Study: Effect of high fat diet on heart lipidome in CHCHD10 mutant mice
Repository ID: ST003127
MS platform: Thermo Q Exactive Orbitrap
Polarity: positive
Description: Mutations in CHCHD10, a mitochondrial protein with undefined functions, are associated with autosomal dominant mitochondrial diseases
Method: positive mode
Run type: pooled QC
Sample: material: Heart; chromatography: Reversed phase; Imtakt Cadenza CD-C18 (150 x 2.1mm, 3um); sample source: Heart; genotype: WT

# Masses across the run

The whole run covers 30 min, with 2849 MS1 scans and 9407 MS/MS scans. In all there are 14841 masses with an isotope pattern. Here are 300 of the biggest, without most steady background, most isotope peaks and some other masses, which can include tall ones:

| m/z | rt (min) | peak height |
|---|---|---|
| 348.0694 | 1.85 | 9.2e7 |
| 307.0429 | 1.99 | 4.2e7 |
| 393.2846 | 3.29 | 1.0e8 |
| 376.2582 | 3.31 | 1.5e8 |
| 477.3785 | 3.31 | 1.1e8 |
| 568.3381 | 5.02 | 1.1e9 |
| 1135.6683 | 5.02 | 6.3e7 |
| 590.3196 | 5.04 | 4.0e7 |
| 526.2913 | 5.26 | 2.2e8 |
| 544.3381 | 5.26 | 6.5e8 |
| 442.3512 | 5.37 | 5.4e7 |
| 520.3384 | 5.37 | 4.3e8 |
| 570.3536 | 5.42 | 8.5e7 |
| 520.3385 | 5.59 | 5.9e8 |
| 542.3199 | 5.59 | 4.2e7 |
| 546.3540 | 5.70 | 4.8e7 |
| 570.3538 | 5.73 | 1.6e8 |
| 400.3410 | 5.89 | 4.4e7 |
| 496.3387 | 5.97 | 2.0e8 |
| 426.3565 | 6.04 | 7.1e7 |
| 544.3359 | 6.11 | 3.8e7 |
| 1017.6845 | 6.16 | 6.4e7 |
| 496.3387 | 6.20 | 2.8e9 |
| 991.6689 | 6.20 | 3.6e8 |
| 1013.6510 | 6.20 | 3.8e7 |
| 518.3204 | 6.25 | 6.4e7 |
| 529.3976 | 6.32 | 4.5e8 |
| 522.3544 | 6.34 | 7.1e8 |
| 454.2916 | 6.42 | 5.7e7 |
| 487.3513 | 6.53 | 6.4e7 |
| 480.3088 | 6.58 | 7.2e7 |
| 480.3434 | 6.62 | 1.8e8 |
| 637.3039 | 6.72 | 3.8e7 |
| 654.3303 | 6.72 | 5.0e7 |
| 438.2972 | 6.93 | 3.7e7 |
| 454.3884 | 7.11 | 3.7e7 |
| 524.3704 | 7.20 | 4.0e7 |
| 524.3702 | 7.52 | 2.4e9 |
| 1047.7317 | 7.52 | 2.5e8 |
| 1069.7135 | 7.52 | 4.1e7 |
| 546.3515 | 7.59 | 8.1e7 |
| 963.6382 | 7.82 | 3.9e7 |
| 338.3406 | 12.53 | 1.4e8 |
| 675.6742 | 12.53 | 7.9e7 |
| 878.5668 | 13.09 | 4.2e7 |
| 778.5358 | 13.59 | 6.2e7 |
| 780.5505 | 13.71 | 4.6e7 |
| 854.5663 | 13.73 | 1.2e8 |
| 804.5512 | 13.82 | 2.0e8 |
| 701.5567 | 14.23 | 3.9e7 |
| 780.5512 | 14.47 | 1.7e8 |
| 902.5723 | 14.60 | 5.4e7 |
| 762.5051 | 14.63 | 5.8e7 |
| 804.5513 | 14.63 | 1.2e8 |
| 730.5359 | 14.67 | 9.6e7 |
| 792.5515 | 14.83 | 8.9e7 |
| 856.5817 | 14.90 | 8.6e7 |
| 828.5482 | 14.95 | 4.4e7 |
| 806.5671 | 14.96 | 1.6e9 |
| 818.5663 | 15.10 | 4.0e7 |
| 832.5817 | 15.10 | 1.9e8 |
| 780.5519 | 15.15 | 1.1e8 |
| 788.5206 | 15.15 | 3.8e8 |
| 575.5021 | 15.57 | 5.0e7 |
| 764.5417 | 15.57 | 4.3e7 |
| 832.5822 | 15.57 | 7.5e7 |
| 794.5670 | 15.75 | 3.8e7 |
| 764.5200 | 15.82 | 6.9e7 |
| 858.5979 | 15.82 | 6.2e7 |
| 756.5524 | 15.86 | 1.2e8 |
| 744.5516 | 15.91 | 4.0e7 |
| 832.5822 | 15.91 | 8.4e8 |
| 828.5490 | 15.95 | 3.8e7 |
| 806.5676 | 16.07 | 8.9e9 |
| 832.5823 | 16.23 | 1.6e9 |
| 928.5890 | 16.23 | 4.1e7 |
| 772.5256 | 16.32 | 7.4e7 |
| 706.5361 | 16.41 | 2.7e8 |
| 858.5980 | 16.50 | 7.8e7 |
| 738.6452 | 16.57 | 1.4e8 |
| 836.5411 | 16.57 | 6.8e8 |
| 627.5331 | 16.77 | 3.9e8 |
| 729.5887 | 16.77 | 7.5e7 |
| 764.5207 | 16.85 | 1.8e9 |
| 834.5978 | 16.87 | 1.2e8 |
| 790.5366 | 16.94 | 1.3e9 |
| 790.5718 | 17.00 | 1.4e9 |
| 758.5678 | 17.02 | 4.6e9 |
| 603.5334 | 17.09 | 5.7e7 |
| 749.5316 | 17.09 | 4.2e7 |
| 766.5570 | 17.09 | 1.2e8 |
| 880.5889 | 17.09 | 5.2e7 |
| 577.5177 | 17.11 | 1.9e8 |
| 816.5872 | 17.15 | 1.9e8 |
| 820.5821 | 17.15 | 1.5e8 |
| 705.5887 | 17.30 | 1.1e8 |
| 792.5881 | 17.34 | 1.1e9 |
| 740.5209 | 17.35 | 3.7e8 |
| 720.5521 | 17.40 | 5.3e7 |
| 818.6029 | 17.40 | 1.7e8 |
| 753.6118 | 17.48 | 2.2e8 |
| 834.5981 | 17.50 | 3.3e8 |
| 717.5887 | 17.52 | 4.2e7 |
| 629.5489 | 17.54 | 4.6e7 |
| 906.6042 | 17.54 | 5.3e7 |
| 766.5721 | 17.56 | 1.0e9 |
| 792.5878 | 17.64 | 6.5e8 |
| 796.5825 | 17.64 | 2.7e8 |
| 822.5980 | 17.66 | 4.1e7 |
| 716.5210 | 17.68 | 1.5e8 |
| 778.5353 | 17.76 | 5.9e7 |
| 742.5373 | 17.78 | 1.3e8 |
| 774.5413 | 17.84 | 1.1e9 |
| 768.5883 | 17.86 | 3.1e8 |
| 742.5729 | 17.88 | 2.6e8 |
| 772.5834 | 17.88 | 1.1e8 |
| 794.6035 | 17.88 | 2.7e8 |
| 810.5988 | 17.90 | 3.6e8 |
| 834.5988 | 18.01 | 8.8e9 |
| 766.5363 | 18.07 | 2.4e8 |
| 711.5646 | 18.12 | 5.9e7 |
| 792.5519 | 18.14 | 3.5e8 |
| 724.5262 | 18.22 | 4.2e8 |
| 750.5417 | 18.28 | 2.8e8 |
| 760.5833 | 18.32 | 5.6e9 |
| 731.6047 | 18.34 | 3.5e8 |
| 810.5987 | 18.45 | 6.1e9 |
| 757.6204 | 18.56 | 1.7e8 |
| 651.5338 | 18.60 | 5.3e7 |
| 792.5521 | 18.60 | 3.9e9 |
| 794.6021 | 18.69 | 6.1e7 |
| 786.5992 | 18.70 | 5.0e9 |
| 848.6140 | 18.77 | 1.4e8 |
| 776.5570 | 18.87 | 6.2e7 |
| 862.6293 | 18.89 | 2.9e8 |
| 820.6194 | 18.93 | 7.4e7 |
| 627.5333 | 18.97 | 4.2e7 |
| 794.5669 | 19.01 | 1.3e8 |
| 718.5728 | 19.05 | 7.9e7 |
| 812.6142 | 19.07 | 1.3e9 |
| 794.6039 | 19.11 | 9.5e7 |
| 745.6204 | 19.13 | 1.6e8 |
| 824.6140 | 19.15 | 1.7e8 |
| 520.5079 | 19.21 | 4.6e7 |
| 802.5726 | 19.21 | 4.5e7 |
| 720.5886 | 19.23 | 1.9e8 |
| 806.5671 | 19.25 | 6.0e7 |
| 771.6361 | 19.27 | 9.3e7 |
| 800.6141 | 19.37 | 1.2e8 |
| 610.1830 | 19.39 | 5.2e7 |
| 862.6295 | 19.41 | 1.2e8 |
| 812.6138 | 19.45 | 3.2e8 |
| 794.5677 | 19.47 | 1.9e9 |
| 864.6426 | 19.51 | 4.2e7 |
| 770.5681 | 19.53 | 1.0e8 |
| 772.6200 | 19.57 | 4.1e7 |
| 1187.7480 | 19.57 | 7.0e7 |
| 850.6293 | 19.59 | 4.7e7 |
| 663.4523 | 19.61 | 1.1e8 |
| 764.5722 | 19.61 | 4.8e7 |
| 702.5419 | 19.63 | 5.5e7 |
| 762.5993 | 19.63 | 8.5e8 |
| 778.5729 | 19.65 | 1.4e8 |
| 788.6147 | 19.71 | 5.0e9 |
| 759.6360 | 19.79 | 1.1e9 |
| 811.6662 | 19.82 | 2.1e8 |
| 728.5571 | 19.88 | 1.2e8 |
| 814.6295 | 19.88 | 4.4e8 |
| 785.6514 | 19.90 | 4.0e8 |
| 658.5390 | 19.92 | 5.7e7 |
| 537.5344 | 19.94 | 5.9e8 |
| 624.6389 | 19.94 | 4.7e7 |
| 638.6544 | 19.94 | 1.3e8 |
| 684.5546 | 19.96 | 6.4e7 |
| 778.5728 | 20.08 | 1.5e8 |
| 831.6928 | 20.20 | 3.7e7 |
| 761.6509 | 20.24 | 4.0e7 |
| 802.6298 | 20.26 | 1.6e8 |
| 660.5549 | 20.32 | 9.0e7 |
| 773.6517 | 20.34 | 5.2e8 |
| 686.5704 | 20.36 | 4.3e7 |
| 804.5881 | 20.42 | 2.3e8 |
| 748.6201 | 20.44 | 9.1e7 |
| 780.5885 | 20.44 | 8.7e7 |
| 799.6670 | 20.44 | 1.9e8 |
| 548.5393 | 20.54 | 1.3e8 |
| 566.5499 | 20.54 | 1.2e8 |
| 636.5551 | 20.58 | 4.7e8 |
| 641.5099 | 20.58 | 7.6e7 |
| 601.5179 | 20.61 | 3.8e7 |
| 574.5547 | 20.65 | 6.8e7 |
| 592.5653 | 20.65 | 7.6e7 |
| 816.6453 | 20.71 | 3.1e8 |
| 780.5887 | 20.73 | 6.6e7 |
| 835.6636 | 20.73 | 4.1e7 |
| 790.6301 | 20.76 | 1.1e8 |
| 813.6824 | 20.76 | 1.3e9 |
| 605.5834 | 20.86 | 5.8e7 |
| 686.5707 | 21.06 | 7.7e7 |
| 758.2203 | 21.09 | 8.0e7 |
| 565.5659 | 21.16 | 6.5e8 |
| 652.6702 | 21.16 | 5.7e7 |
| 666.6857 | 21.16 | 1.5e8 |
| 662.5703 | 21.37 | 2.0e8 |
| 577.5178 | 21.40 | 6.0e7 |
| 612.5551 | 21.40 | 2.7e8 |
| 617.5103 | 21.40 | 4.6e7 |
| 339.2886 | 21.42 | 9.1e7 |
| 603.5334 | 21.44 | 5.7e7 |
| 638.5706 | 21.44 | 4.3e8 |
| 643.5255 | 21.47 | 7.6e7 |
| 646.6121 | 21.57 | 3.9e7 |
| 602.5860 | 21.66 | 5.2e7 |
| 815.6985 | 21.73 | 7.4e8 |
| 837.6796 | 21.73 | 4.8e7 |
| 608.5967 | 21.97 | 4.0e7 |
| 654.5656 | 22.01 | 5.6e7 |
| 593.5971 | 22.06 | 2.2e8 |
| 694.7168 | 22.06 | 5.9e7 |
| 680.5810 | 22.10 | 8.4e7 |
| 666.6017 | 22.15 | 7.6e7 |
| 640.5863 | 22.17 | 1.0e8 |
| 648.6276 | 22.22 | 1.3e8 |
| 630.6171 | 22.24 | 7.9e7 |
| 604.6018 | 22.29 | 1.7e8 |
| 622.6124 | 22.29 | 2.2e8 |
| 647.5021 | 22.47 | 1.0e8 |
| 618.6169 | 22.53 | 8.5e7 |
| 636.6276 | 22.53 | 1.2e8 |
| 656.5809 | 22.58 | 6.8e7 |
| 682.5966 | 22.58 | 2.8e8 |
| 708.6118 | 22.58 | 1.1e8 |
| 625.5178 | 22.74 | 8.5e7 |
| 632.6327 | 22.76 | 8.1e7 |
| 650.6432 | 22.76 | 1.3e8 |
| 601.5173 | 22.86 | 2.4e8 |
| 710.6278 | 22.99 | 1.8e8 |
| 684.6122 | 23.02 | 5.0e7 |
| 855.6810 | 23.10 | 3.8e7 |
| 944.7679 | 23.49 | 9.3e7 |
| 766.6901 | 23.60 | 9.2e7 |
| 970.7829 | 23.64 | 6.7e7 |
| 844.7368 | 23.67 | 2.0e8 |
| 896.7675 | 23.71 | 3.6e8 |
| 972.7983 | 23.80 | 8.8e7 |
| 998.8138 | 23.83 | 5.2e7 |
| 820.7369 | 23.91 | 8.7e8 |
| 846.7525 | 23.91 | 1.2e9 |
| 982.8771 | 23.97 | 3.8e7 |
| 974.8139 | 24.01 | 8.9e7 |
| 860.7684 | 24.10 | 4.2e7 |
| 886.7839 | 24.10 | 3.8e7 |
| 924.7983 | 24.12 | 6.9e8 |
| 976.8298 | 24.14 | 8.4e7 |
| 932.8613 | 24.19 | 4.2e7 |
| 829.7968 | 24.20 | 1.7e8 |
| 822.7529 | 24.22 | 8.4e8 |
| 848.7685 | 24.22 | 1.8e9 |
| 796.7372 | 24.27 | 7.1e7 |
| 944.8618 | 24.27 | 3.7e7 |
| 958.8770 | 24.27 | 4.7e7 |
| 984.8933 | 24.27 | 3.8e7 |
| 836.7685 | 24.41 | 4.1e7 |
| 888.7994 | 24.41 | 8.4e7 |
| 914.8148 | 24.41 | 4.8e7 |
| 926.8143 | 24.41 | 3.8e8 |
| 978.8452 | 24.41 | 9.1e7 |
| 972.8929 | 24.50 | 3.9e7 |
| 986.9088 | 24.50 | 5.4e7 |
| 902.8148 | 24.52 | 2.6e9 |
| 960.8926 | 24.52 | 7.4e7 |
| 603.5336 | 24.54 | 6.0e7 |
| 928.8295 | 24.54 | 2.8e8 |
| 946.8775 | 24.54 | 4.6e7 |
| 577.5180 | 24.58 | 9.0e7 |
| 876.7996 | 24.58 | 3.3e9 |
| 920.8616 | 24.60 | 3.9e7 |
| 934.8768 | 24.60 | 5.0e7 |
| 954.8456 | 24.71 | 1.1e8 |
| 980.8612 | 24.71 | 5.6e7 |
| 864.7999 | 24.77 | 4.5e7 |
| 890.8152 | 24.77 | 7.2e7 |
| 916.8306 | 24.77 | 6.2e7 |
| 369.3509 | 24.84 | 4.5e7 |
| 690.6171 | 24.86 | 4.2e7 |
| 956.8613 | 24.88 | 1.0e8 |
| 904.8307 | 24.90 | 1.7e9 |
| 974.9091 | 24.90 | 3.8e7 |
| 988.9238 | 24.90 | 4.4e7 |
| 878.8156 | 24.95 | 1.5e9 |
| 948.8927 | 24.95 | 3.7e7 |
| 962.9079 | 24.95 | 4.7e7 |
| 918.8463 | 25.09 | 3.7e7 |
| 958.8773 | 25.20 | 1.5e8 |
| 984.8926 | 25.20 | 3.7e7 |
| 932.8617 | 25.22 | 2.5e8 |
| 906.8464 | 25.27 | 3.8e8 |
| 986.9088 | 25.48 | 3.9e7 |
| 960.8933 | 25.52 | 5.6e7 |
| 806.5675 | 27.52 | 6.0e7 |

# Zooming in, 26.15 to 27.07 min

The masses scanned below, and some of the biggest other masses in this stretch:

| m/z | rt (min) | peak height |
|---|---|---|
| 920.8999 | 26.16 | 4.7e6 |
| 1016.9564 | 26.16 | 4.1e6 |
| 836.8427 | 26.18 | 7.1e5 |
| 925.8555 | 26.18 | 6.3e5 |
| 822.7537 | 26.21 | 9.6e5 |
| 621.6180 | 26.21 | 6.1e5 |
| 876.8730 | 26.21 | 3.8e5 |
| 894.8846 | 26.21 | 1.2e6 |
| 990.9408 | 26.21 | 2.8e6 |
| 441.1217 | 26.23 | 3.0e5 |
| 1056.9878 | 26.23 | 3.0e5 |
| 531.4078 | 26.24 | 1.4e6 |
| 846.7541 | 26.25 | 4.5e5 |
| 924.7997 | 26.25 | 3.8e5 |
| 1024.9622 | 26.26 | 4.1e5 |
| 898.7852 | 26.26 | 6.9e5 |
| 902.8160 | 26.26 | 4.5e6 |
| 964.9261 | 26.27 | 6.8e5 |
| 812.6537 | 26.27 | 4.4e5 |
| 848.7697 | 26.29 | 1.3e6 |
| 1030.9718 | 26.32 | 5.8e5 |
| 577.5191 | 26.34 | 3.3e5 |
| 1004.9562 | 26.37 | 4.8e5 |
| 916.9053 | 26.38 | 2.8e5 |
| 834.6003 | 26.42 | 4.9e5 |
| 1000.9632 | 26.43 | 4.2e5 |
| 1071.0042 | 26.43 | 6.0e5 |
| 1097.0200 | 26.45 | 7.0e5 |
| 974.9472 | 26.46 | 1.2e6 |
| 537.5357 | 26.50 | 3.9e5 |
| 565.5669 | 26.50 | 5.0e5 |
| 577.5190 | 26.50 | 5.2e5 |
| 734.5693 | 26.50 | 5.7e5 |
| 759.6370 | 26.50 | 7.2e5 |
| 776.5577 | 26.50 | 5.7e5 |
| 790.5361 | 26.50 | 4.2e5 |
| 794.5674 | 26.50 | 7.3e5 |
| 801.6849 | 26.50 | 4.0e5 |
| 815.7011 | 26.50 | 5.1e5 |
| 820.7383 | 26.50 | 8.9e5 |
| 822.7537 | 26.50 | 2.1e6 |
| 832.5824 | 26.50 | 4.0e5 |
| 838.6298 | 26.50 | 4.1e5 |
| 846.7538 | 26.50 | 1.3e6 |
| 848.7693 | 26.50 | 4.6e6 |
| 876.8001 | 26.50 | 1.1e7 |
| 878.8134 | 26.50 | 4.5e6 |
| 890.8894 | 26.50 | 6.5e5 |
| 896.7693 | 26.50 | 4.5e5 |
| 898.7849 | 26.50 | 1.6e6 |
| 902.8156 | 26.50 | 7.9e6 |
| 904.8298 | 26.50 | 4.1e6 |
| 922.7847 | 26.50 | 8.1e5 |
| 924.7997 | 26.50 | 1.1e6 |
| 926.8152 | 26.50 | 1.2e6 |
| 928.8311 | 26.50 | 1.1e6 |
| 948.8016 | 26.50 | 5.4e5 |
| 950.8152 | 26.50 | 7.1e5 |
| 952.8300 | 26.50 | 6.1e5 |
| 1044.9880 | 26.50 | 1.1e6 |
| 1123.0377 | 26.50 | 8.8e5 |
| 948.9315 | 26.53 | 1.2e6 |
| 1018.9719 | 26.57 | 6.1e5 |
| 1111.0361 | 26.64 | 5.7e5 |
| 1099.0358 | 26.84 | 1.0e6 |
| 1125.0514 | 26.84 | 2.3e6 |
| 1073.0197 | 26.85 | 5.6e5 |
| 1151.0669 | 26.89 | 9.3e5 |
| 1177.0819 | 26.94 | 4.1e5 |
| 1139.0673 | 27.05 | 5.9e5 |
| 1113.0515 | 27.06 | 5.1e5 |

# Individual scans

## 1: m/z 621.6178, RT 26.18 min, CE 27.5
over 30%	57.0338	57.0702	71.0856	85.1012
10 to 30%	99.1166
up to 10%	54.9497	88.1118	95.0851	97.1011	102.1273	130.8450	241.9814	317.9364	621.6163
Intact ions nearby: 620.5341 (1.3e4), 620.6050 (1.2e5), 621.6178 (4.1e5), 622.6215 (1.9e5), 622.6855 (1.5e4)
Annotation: Candidate ion formulas, none certain: C41H81O3+ 0.85. Top candidate: [M+H]+ of C41H80O3. Assuming C41H81O3+: fragments: 99.1166 C7H15+, 97.1011 C7H13+, 95.0851 C7H11+, 85.1012 C6H13+, 71.0856 C5H11+, 57.0702 C4H9+, 57.0338 C3H5O+. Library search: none.

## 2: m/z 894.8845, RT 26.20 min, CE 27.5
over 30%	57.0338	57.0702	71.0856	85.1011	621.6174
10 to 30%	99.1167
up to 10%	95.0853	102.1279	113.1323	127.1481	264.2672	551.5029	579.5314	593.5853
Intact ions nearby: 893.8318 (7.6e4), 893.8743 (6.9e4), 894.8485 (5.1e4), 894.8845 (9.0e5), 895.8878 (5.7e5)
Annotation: Small ions: 127.1481 C9H19+, 113.1323 C8H17+, 102.1279 C6H16N+, 99.1167 C7H15+, 95.0853 C7H11+, 85.1011 C6H13+, 71.0856 C5H11+, 57.0702 C4H9+, 57.0338 C3H5O+. No formula scored well. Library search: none.

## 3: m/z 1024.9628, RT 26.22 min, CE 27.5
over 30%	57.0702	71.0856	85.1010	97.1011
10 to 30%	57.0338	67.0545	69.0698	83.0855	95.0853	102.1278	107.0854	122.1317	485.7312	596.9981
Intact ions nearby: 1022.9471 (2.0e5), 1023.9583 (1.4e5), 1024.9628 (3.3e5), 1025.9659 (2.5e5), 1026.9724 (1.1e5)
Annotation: Best ion formula, uncertain: C67H126NO5+. Another ion of the same compound would help confirm this. (p = 0.50).
Annotated peaks: 107.0854 C8H11+; 102.1278 C6H16N+; 97.1011 C7H13+; 95.0853 C7H11+; 85.1010 C6H13+; 83.0855 C6H11+; 71.0856 C5H11+; 69.0698 C5H9+; 67.0545 C5H7+; 57.0702 C4H9+; 57.0338 C3H5O+

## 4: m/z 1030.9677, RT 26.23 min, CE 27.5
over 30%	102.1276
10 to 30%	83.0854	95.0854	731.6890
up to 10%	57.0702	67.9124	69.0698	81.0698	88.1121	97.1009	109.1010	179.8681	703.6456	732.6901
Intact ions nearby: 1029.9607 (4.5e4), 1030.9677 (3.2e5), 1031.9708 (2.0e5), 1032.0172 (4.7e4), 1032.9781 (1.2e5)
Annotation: Best ion formula, uncertain: C66H128NO6+. This scan alone may not settle the call. (p = 0.72).
Annotated peaks: 731.6890 C48H91O4+; 109.1010 C8H13+; 97.1009 C7H13+; 95.0854 C7H11+; 83.0854 C6H11+; 81.0698 C6H9+; 69.0698 C5H9+; 57.0702 C4H9+

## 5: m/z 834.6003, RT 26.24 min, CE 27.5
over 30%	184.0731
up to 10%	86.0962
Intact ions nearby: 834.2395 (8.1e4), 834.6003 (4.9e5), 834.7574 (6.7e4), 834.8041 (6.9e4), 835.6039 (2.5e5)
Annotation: Level 3: PC 40:6 | C48H84NO8P | [M+H]+.
Annotated peaks: 86.0962 C5H12N+

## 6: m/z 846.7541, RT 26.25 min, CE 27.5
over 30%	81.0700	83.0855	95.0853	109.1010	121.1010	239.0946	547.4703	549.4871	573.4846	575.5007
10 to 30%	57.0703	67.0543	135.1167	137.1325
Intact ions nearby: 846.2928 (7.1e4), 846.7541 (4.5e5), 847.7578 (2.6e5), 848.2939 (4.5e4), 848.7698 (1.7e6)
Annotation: Ion formula C53H100NO6+; adduct and structure open. (p = 1.00).
Annotated peaks: 575.5007 C37H67O4+; 549.4871 C35H65O4+; 547.4703 C35H63O4+; 137.1325 C10H17+; 135.1167 C10H15+; 121.1010 C9H13+; 109.1010 C8H13+; 95.0853 C7H11+; 83.0855 C6H11+; 81.0700 C6H9+; 67.0543 C5H7+; 57.0703 C4H9+

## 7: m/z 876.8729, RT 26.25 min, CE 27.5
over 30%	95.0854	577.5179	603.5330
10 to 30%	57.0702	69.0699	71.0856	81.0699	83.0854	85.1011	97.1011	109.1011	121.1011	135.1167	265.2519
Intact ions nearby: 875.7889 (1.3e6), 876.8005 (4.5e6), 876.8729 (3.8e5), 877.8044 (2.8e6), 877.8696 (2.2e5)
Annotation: Small ions: 135.1167 C10H15+, 121.1011 C9H13+, 109.1011 C8H13+, 97.1011 C7H13+, 95.0854 C7H11+, 85.1011 C6H13+, 83.0854 C6H11+, 81.0699 C6H9+, 71.0856 C5H11+, 69.0699 C5H9+, 57.0702 C4H9+. No formula scored well. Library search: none. The spectrum may be mixed.

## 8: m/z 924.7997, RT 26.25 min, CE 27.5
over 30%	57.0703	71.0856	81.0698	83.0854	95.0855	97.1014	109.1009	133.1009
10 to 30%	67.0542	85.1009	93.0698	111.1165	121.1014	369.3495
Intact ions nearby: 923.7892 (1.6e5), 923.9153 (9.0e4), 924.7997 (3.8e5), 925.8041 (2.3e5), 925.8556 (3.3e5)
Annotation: Best ion formula, uncertain: C59H106NO6+.
Annotated peaks: 133.1009 C10H13+; 121.1014 C9H13+; 111.1165 C8H15+; 109.1009 C8H13+; 97.1014 C7H13+; 95.0855 C7H11+; 93.0698 C7H9+; 85.1009 C6H13+; 83.0854 C6H11+; 81.0698 C6H9+; 71.0856 C5H11+; 67.0542 C5H7+; 57.0703 C4H9+

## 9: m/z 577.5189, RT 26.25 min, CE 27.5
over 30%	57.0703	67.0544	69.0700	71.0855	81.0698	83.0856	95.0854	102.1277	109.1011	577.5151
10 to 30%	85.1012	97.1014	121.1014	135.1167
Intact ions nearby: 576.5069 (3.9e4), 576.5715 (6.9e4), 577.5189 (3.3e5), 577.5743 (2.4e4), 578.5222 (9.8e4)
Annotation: Best ion formula, uncertain: C37H69O4+.
Annotated peaks: 577.5151 C37H69O4+ (precursor); 135.1167 C10H15+; 121.1014 C9H13+; 109.1011 C8H13+; 97.1014 C7H13+; 95.0854 C7H11+; 85.1012 C6H13+; 83.0856 C6H11+; 81.0698 C6H9+; 71.0855 C5H11+; 69.0700 C5H9+; 67.0544 C5H7+; 57.0703 C4H9+

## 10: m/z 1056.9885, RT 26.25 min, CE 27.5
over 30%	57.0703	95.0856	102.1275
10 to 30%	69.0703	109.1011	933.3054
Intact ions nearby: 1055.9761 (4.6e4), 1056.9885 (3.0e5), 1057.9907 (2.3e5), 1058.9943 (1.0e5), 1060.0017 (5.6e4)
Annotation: Best ion formula, uncertain: C68H130NO6+. This scan alone may not settle the call. (p = 0.71).
Annotated peaks: 109.1011 C8H13+; 95.0856 C7H11+; 69.0703 C5H9+; 57.0703 C4H9+

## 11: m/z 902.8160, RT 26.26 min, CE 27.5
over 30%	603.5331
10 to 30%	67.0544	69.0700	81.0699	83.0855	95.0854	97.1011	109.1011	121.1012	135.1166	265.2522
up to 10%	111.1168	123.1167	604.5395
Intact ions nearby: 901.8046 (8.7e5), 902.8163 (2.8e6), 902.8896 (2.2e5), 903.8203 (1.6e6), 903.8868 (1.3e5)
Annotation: [M+NH4]+ of TG 54:3, C57H104O6 (rule-based lipid annotation). Only the total of carbons and double bonds is known.
Annotated peaks: 603.5331 C39H71O4+; 265.2522 C18H33O+; 135.1166 C10H15+; 123.1167 C9H15+; 121.1012 C9H13+; 111.1168 C8H15+; 109.1011 C8H13+; 97.1011 C7H13+; 95.0854 C7H11+; 83.0855 C6H11+; 81.0699 C6H9+; 69.0700 C5H9+; 67.0544 C5H7+

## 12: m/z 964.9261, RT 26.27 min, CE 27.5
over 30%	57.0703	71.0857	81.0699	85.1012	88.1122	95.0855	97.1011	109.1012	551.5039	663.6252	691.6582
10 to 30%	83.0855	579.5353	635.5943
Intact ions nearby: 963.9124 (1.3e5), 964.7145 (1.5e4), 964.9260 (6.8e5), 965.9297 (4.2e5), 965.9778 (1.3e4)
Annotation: Ion formula C61H122NO6+; adduct and structure open. (p = 0.98). Class: Glycerolipids.
Annotated peaks: 691.6582 C45H87O4+; 663.6252 C43H83O4+; 635.5943 C41H79O4+; 579.5353 C37H71O4+; 551.5039 C35H67O4+; 109.1012 C8H13+; 97.1011 C7H13+; 95.0855 C7H11+; 85.1012 C6H13+; 83.0855 C6H11+; 81.0699 C6H9+; 71.0857 C5H11+; 57.0703 C4H9+

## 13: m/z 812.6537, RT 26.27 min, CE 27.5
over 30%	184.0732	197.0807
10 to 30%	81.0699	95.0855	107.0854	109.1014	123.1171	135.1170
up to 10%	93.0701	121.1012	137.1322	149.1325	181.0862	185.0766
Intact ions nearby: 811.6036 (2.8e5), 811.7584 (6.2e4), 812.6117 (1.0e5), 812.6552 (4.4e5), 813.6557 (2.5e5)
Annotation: Level 4: C47H91NO7P+.
Annotated peaks: 197.0807 C10H13O4+; 181.0862 C10H13O3+; 149.1325 C11H17+; 137.1322 C10H17+; 135.1170 C10H15+; 123.1171 C9H15+; 121.1012 C9H13+; 109.1014 C8H13+; 107.0854 C8H11+; 95.0855 C7H11+; 93.0701 C7H9+; 81.0699 C6H9+

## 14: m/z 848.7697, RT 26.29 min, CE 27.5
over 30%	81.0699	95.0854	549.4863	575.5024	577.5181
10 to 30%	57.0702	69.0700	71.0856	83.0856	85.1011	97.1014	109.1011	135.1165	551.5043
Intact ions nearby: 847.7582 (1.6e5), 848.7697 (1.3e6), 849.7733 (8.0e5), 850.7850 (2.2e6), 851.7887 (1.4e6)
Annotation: [M+NH4]+ of TG 50:2, C53H98O6 (rule-based lipid annotation). Only the total of carbons and double bonds is known.
Annotated peaks: 577.5181 C37H69O4+; 575.5024 C37H67O4+; 551.5043 C35H67O4+; 549.4863 C35H65O4+; 135.1165 C10H15+; 109.1011 C8H13+; 97.1014 C7H13+; 95.0854 C7H11+; 85.1011 C6H13+; 83.0856 C6H11+; 81.0699 C6H9+; 71.0856 C5H11+; 69.0700 C5H9+; 57.0702 C4H9+

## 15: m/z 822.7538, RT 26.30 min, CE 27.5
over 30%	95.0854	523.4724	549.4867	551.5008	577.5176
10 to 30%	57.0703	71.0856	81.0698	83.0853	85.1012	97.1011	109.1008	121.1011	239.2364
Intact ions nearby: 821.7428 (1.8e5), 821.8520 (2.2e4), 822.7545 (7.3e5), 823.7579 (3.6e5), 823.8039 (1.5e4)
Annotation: triacylglycerol; TG 48:1; C51H96O6; [M+NH4]+. Sum composition; the individual chains are not resolved.
Annotated peaks: 577.5176 C37H69O4+; 551.5008 C35H67O4+; 549.4867 C35H65O4+; 523.4724 C33H63O4+; 239.2364 C16H31O+; 121.1011 C9H13+; 109.1008 C8H13+; 97.1011 C7H13+; 95.0854 C7H11+; 85.1012 C6H13+; 83.0853 C6H11+; 81.0698 C6H9+; 71.0856 C5H11+; 57.0703 C4H9+

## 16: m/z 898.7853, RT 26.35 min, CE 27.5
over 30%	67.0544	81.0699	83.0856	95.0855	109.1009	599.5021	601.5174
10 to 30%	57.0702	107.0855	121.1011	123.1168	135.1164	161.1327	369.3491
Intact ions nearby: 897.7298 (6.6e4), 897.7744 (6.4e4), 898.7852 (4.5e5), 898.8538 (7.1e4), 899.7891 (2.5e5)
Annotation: Best ion formula, uncertain: C57H104NO6+.
Annotated peaks: 601.5174 C39H69O4+; 599.5021 C39H67O4+; 161.1327 C12H17+; 135.1164 C10H15+; 123.1168 C9H15+; 121.1011 C9H13+; 109.1009 C8H13+; 107.0855 C8H11+; 95.0855 C7H11+; 83.0856 C6H11+; 81.0699 C6H9+; 67.0544 C5H7+; 57.0702 C4H9+

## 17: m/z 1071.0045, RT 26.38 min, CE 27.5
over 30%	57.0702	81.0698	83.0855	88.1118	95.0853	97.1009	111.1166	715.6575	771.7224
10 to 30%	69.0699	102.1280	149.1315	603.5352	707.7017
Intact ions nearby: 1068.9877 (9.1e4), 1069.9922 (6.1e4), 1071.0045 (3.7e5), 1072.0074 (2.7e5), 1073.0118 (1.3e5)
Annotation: Ion formula C69H132NO6+; adduct and structure open. (p = 0.97). Class: Glycerolipids. This scan alone may not settle the call.
Annotated peaks: 771.7224 C51H95O4+; 715.6575 C47H87O4+; 603.5352 C39H71O4+; 149.1315 C11H17+; 111.1166 C8H15+; 97.1009 C7H13+; 95.0853 C7H11+; 83.0855 C6H11+; 81.0698 C6H9+; 69.0699 C5H9+; 57.0702 C4H9+

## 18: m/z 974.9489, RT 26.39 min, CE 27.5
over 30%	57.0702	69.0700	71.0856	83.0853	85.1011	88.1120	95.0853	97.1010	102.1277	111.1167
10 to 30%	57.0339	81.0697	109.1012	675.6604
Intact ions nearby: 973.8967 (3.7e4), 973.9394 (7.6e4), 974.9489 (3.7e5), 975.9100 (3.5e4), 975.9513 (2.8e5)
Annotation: Small ions: 111.1167 C8H15+, 109.1012 C8H13+, 102.1277 C6H16N+, 97.1010 C7H13+, 95.0853 C7H11+, 88.1120 C5H14N+, 85.1011 C6H13+, 83.0853 C6H11+, 81.0697 C6H9+, 71.0856 C5H11+, 69.0700 C5H9+, 57.0702 C4H9+, 57.0339 C3H5O+. No formula scored well. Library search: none.

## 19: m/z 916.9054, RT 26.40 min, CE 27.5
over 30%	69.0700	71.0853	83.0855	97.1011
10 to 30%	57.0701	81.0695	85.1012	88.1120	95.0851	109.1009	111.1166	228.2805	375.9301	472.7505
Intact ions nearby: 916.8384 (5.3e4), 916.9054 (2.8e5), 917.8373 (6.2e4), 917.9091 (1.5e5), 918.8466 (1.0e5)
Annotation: Small ions: 111.1166 C8H15+, 109.1009 C8H13+, 97.1011 C7H13+, 95.0851 C7H11+, 88.1120 C5H14N+, 85.1012 C6H13+, 83.0855 C6H11+, 81.0695 C6H9+, 71.0853 C5H11+, 69.0700 C5H9+, 57.0701 C4H9+. No formula scored well. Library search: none.

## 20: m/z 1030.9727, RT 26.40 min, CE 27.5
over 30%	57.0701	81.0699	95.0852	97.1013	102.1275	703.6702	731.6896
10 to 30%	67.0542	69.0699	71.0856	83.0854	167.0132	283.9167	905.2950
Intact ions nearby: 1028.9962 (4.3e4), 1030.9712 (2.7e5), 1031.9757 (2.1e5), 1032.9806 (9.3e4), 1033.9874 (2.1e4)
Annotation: Best ion formula, uncertain: C66H128NO6+. (p = 0.73).
Annotated peaks: 731.6896 C48H91O4+; 97.1013 C7H13+; 95.0852 C7H11+; 83.0854 C6H11+; 81.0699 C6H9+; 71.0856 C5H11+; 69.0699 C5H9+; 67.0542 C5H7+; 57.0701 C4H9+

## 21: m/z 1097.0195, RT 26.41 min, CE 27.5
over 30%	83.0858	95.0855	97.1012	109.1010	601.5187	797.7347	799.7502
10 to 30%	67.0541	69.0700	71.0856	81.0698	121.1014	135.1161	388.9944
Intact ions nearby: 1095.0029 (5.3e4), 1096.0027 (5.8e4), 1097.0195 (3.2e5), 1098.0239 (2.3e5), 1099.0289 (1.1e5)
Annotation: Ion formula C71H134NO6+; adduct and structure open. (p = 0.92).
Annotated peaks: 799.7502 C53H99O4+; 797.7347 C53H97O4+; 135.1161 C10H15+; 121.1014 C9H13+; 109.1010 C8H13+; 97.1012 C7H13+; 95.0855 C7H11+; 83.0858 C6H11+; 81.0698 C6H9+; 71.0856 C5H11+; 69.0700 C5H9+; 67.0541 C5H7+

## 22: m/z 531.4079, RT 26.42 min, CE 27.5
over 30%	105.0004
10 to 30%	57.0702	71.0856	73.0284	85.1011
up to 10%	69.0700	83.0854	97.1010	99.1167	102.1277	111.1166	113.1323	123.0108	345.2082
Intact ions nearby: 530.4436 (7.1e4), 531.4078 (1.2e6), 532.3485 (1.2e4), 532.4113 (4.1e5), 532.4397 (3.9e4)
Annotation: Likely CCCCCCCCCCCCOC(=O)CCSCCC(=O)OCCCCCCC(O)CCCCC or a close isomer (C30H58O5S, [M+H]+). (p = 0.86).
Annotated peaks: 123.0108 C3H7O3S+; 111.1166 C8H15+; 105.0004 C3H5O2S+; 97.1010 C7H13+; 85.1011 C6H13+; 83.0854 C6H11+; 73.0284 C3H5O2+; 71.0856 C5H11+; 69.0700 C5H9+; 57.0702 C4H9+

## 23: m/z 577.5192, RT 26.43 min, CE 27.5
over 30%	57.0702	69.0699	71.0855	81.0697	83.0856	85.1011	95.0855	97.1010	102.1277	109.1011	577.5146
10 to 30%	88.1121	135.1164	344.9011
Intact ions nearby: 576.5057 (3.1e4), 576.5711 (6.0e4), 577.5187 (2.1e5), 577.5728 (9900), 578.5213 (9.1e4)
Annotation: Small ions: 135.1164 C10H15+, 109.1011 C8H13+, 102.1277 C6H16N+, 97.1010 C7H13+, 95.0855 C7H11+, 88.1121 C5H14N+, 85.1011 C6H13+, 83.0856 C6H11+, 81.0697 C6H9+, 71.0855 C5H11+, 69.0699 C5H9+, 57.0702 C4H9+. No formula scored well. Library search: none.

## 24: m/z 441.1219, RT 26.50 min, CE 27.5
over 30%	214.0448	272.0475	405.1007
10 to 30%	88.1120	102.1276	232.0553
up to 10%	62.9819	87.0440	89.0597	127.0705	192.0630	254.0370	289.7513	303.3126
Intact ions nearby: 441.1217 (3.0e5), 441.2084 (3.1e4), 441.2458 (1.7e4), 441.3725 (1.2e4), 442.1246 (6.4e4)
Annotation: Losses from the precursor: 2 H2O to 405.1007. Small ions: 102.1276 C6H16N+, 88.1120 C5H14N+, 87.0440 C4H7O2+. No formula scored well. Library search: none.

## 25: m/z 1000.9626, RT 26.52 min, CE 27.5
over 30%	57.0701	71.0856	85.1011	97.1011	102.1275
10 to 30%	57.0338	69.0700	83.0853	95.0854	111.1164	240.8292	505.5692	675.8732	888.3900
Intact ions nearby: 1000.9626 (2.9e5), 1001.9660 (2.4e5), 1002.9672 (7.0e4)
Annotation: Small ions: 111.1164 C8H15+, 102.1275 C6H16N+, 97.1011 C7H13+, 95.0854 C7H11+, 85.1011 C6H13+, 83.0853 C6H11+, 71.0856 C5H11+, 69.0700 C5H9+, 57.0701 C4H9+, 57.0338 C3H5O+. No formula scored well. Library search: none.

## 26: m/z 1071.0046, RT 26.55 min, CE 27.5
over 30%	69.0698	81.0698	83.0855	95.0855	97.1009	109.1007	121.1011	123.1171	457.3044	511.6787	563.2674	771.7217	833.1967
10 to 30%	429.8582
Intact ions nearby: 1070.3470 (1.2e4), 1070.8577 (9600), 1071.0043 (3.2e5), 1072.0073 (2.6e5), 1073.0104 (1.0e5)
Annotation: Best ion formula, uncertain: C69H132NO6+.
Annotated peaks: 771.7217 C51H95O4+; 123.1171 C9H15+; 121.1011 C9H13+; 109.1007 C8H13+; 97.1009 C7H13+; 95.0855 C7H11+; 83.0855 C6H11+; 81.0698 C6H9+; 69.0698 C5H9+

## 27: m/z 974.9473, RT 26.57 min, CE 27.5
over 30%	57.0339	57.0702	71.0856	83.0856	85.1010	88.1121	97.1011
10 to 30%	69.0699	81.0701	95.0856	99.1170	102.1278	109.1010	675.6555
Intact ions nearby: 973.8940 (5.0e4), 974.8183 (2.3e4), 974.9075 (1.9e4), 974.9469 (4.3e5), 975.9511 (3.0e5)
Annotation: Small ions: 109.1010 C8H13+, 102.1278 C6H16N+, 99.1170 C7H15+, 97.1011 C7H13+, 95.0856 C7H11+, 88.1121 C5H14N+, 85.1010 C6H13+, 83.0856 C6H11+, 81.0701 C6H9+, 71.0856 C5H11+, 69.0699 C5H9+, 57.0702 C4H9+, 57.0339 C3H5O+. No formula scored well. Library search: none.

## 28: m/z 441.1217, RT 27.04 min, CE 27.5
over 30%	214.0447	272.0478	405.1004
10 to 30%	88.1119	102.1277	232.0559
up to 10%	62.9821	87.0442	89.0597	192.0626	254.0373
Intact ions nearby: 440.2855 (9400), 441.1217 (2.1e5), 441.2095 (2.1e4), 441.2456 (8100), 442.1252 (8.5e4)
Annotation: Losses from the precursor: 2 H2O to 405.1004. Small ions: 102.1277 C6H16N+, 88.1119 C5H14N+. No formula scored well. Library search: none.

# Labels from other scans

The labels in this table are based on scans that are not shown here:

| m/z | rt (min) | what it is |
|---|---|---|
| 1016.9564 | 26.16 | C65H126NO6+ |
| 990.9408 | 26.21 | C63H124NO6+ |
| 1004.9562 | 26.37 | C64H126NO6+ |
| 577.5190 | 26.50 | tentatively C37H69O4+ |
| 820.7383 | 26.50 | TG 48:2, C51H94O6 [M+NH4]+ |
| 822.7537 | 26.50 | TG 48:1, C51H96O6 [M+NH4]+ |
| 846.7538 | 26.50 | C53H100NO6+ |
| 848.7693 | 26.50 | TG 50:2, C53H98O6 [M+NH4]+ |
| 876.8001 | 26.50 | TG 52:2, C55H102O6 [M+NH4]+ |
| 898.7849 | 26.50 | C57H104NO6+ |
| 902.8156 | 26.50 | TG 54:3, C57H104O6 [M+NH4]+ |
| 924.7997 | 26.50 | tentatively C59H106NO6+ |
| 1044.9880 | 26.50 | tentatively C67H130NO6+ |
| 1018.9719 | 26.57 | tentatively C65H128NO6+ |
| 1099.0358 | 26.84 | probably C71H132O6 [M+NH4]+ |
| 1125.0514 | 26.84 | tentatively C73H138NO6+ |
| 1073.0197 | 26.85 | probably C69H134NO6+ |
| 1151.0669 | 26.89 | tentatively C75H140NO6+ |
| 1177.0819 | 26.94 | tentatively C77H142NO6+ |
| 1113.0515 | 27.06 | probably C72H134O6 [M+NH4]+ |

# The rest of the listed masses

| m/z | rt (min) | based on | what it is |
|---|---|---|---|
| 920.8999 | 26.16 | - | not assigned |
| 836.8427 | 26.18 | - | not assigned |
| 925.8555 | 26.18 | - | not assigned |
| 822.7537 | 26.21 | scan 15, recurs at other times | TG 48:1, C51H96O6 [M+NH4]+ (perhaps background, or a peak's tail) |
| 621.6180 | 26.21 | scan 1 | not assigned |
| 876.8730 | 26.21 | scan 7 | not assigned |
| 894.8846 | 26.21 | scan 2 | not assigned |
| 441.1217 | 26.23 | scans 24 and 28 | not assigned |
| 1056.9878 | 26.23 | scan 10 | tentatively C68H130NO6+ |
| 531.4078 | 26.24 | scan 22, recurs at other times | likely CCCCCCCCCCCCOC(=O)CCSCCC(=O)OCCCCCCC(O)CCCCC or an isomer, C30H58O5S [M+H]+, usually a lab contaminant (perhaps background, or a peak's tail) |
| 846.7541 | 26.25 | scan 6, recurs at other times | C53H100NO6+ (perhaps background, or a peak's tail) |
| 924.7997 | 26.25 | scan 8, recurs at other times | tentatively C59H106NO6+ (perhaps background, or a peak's tail) |
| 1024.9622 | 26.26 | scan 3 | tentatively C67H126NO5+ |
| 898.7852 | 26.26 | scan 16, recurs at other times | tentatively C57H104NO6+ (perhaps background, or a peak's tail) |
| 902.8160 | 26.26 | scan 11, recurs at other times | TG 54:3, C57H104O6 [M+NH4]+ (perhaps background, or a peak's tail) |
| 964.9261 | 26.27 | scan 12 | C61H122NO6+ |
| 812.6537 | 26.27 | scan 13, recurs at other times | C47H91NO7P+ (perhaps background, or a peak's tail) |
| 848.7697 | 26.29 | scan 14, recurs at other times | TG 50:2, C53H98O6 [M+NH4]+ (perhaps background, or a peak's tail) |
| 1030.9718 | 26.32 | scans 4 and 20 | tentatively C66H128NO6+ |
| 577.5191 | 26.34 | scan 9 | tentatively C37H69O4+ |
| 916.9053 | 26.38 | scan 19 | not assigned |
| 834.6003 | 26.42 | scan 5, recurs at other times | PC 40:6, C48H84NO8P [M+H]+ (perhaps background, or a peak's tail) |
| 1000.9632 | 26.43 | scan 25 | not assigned |
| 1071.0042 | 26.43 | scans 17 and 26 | probably C69H132NO6+ |
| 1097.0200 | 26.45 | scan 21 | C71H134NO6+ |
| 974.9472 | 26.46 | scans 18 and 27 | not assigned |
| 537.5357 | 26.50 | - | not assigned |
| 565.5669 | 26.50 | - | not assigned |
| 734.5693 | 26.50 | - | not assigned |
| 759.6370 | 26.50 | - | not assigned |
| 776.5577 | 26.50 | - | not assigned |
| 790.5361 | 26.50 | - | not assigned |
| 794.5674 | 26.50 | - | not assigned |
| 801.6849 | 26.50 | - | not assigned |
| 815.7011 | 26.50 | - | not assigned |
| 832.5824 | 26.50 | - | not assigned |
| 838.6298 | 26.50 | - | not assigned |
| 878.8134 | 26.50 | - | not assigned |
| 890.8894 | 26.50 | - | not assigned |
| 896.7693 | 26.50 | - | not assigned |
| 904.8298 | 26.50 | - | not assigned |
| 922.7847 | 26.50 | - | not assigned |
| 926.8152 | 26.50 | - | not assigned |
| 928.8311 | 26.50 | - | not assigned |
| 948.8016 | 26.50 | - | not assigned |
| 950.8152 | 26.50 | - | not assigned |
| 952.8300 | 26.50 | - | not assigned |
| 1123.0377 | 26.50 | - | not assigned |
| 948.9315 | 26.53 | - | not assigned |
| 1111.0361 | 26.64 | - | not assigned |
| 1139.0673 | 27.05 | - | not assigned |